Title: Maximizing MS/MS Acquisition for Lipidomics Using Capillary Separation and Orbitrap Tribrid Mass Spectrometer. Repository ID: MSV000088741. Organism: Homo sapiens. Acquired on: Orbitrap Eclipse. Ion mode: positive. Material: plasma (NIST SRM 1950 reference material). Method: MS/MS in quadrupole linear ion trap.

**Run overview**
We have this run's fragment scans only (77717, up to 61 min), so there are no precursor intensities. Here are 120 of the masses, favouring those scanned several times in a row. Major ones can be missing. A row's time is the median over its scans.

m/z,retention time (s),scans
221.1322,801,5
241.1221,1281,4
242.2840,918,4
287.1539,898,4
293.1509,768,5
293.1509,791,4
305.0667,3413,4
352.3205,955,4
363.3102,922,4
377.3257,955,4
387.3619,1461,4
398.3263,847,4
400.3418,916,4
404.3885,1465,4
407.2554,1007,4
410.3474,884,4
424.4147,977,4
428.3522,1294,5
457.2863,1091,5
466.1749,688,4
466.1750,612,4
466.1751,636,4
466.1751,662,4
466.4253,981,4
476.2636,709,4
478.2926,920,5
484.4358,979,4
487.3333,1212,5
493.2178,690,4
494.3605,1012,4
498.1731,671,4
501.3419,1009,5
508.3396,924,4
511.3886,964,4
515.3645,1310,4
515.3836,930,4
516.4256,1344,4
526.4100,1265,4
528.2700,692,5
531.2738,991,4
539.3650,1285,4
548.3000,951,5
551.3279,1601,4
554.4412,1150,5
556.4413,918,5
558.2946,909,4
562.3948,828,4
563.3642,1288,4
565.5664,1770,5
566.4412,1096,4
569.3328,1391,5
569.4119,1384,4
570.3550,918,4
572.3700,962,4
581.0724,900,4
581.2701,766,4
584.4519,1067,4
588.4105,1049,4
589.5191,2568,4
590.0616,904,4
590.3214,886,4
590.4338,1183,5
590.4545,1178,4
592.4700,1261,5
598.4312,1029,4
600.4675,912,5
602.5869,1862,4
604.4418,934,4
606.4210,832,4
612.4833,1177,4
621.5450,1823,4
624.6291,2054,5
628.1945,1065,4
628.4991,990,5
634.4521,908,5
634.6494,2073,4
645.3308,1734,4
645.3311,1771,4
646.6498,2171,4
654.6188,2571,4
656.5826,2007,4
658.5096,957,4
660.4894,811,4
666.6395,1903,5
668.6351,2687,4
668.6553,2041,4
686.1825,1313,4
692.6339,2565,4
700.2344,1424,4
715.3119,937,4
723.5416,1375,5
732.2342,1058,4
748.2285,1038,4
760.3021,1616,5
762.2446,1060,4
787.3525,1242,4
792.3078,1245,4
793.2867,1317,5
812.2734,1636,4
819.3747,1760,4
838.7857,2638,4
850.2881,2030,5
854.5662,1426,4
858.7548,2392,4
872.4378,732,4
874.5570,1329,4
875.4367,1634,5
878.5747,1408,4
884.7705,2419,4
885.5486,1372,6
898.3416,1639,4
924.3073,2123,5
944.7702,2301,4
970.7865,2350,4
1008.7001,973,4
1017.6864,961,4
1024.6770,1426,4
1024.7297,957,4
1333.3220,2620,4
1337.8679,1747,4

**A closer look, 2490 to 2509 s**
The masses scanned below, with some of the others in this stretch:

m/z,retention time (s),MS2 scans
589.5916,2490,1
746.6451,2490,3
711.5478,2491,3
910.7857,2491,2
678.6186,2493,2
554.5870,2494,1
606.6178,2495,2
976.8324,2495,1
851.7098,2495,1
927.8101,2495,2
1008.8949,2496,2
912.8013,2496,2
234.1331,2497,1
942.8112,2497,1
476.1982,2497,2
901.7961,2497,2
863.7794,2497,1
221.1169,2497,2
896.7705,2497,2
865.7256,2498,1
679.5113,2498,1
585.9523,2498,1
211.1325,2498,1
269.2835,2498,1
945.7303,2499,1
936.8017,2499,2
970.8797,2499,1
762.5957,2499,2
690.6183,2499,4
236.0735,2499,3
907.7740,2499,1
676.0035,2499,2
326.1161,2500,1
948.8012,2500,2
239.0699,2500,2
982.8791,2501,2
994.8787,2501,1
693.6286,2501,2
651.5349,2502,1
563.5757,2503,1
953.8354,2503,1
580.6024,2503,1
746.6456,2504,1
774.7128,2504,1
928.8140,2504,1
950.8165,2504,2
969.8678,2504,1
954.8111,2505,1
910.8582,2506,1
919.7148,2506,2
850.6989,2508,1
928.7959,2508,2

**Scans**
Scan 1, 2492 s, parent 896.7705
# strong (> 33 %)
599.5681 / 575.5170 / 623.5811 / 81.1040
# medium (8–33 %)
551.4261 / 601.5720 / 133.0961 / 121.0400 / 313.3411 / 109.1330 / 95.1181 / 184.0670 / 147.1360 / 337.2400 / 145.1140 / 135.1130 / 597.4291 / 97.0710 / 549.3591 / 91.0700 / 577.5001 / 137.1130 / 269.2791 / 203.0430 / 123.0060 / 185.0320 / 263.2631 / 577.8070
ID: Ion formula C57H102NO6+; adduct and structure open.

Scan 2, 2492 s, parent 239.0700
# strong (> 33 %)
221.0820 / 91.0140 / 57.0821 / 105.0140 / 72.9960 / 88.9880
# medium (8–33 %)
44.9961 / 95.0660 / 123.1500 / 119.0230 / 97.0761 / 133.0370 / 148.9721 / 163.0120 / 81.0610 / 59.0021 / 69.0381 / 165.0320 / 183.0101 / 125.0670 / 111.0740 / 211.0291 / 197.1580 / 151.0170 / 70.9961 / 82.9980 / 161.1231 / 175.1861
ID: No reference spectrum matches. No formula scored well.

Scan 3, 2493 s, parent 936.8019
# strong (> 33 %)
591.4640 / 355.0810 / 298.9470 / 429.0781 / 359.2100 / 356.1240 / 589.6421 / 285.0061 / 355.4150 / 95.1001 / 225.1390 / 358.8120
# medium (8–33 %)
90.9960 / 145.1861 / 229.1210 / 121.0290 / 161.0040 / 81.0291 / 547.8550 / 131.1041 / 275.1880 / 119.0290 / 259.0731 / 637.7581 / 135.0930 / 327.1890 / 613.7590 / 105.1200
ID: Ion formula probably C60H106NO6+.

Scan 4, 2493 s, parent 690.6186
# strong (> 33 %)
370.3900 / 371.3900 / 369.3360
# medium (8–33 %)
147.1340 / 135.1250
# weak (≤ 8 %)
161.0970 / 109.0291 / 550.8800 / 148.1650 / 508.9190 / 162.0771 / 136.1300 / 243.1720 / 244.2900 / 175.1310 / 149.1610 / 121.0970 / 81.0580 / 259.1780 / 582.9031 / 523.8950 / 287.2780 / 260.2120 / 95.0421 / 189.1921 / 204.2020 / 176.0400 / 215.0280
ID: Ion formula C47H80NO2+; adduct and structure open. A better scan would help confirm this. Much of the strong signal is not assigned to this ion.

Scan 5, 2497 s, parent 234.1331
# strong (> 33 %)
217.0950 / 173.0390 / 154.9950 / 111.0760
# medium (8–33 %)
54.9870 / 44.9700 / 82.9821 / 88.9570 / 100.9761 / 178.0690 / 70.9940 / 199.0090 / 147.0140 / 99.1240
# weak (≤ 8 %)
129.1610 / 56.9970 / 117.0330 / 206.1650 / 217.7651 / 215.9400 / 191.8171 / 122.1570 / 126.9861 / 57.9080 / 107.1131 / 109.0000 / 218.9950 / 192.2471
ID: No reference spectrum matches. No formula scored well. Losses from the precursor: C4H8 to 178.0690.

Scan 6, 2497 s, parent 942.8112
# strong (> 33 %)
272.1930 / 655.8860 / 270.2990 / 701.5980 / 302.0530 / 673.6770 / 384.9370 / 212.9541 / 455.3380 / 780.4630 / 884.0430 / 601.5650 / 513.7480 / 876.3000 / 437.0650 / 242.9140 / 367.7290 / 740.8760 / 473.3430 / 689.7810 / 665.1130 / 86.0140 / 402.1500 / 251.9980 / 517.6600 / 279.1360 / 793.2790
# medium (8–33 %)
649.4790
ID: Ion formula probably C59H108NO7+. This ion alone may not settle the call. Much of the strong signal is not assigned to this ion.

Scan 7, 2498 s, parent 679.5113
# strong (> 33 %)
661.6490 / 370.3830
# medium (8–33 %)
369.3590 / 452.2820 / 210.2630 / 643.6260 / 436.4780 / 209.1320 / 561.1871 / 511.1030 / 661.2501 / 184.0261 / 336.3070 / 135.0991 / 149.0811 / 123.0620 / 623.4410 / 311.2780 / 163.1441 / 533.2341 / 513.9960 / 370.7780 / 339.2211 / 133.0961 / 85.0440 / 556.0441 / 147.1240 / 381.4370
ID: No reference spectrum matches. No formula scored well.

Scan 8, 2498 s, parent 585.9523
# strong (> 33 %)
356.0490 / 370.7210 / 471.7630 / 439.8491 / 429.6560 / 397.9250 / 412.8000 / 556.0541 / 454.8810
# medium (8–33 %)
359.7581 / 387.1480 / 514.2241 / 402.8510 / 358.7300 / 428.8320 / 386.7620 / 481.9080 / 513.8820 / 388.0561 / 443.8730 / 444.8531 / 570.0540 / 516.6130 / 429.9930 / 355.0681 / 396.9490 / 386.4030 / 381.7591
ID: Likely inorganic or metal-containing ion.

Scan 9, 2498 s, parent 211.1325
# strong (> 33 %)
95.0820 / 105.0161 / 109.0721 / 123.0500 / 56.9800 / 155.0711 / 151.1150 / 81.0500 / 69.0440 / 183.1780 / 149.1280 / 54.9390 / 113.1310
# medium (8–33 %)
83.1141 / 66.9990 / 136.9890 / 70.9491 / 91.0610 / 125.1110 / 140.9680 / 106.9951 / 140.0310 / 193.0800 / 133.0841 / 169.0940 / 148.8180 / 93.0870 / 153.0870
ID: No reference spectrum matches. No formula scored well. Losses from the precursor: C6H6 to 133.0841.

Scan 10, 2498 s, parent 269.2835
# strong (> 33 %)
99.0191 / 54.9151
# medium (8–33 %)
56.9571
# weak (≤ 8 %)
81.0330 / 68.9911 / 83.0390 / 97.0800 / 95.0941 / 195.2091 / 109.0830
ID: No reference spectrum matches. No formula scored well.

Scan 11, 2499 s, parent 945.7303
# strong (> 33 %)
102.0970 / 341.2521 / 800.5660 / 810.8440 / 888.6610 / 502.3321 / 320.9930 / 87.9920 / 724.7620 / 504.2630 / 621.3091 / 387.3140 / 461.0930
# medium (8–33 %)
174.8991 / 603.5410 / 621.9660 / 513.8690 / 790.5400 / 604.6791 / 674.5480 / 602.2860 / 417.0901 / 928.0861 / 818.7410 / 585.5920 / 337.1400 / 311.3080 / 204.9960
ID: Ion formula probably C59H102KO6+. This ion alone may not settle the call.

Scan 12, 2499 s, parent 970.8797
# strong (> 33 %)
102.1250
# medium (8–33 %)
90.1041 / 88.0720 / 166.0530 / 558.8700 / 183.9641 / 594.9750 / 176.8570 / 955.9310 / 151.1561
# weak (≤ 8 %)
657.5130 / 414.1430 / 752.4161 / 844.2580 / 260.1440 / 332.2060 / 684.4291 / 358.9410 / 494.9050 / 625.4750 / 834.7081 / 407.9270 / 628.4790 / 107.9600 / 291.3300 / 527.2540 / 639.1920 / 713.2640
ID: Ion formula probably C62H116NO6+. Much of the strong signal is not assigned to this ion.

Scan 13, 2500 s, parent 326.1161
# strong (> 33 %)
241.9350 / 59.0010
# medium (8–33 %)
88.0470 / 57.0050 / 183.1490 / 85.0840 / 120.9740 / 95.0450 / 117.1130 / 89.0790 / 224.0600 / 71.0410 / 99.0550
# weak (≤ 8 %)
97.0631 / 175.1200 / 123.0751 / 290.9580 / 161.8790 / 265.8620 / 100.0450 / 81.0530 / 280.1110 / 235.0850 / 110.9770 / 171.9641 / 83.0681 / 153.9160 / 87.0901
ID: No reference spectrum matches. No formula scored well.

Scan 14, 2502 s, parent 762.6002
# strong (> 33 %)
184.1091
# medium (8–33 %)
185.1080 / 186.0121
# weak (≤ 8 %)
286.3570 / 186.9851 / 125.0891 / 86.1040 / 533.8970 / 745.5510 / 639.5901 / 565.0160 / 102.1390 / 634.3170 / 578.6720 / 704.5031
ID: Ion formula probably C42H85NO8P+. Class: Glycerophospholipids.
Peaks:
- 184.1091: C6H19NO3P+

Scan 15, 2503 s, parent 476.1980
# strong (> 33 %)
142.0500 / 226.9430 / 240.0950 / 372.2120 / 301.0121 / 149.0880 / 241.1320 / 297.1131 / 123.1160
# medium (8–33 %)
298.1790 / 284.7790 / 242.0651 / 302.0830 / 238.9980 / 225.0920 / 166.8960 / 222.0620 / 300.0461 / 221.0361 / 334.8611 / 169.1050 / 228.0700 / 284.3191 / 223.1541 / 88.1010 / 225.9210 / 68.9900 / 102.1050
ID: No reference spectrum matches. No formula scored well.

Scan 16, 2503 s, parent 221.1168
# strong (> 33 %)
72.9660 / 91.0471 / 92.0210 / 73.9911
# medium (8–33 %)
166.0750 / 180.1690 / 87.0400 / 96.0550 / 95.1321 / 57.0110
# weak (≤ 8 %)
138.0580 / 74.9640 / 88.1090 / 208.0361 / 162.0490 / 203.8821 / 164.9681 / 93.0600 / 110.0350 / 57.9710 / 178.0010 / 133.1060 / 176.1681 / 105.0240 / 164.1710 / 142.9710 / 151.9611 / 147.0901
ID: Ion formula probably C13H17O3+. A better scan would help confirm this. Much of the strong signal is not assigned to this ion.

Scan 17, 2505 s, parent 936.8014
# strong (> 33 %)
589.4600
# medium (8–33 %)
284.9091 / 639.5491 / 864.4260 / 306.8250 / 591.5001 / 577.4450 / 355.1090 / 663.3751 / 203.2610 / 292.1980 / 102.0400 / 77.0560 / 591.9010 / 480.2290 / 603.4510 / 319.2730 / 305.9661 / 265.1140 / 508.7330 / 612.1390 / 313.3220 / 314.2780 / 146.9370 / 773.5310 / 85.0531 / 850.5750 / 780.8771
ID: Ion formula probably C60H106NO6+. Much of the strong signal is not assigned to this ion.

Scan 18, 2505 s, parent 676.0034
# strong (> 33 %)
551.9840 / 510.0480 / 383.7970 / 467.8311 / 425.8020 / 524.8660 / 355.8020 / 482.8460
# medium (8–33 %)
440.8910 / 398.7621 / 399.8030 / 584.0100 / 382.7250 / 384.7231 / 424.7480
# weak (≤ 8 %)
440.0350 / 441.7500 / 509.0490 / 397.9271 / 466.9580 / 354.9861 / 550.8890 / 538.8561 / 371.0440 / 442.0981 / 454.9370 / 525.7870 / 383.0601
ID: Likely inorganic or metal-containing ion.

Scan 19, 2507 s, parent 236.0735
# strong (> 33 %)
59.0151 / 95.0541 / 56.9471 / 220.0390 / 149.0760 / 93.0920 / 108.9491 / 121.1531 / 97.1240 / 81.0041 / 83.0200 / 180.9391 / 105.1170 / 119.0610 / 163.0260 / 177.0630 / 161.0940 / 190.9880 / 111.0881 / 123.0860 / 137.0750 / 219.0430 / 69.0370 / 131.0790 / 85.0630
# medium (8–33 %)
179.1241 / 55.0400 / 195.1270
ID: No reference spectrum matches. No formula scored well. Losses from the precursor: C2H8NO4P to 95.0541.

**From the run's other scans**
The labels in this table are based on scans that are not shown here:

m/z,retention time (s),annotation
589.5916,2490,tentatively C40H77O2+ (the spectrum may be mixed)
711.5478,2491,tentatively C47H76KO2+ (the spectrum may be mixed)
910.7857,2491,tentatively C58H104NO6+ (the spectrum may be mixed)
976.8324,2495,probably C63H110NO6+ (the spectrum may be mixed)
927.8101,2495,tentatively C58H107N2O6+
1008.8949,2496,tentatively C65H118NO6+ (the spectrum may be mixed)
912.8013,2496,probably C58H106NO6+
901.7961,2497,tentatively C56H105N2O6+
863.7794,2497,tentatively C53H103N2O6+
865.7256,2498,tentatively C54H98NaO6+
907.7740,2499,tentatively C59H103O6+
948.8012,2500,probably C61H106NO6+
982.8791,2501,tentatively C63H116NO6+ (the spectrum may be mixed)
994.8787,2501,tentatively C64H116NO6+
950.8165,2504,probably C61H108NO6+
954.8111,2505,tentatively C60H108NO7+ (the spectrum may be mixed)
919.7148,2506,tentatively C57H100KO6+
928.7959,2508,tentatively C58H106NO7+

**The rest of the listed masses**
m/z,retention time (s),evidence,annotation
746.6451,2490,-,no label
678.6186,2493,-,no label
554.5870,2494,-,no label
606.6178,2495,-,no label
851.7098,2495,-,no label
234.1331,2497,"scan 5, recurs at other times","no label (perhaps background, or a peak's tail)"
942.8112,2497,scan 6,tentatively C59H108NO7+ (the spectrum may be mixed)
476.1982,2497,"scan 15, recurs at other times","no label (perhaps background, or a peak's tail)"
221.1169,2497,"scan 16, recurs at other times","tentatively C13H17O3+ (the spectrum may be mixed) (perhaps background, or a peak's tail)"
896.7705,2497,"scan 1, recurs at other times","probably C57H102NO6+ (perhaps background, or a peak's tail)"
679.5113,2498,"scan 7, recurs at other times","no label (perhaps background, or a peak's tail)"
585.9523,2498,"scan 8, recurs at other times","probably an inorganic or metal-containing ion (perhaps background, or a peak's tail)"
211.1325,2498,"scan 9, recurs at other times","no label (perhaps background, or a peak's tail)"
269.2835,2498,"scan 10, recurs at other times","no label (perhaps background, or a peak's tail)"
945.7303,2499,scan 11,tentatively C59H102KO6+
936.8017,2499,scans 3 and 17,tentatively C60H106NO6+
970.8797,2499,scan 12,tentatively C62H116NO6+ (the spectrum may be mixed)
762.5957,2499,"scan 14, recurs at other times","tentatively C42H85NO8P+ (perhaps background, or a peak's tail)"
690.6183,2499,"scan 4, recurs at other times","probably C47H80NO2+ (the spectrum may be mixed) (perhaps background, or a peak's tail)"
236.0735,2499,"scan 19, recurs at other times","no label (perhaps background, or a peak's tail)"
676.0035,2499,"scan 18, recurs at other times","probably an inorganic or metal-containing ion (perhaps background, or a peak's tail)"
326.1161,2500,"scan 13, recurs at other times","no label (perhaps background, or a peak's tail)"
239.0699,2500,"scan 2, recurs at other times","no label (perhaps background, or a peak's tail)"
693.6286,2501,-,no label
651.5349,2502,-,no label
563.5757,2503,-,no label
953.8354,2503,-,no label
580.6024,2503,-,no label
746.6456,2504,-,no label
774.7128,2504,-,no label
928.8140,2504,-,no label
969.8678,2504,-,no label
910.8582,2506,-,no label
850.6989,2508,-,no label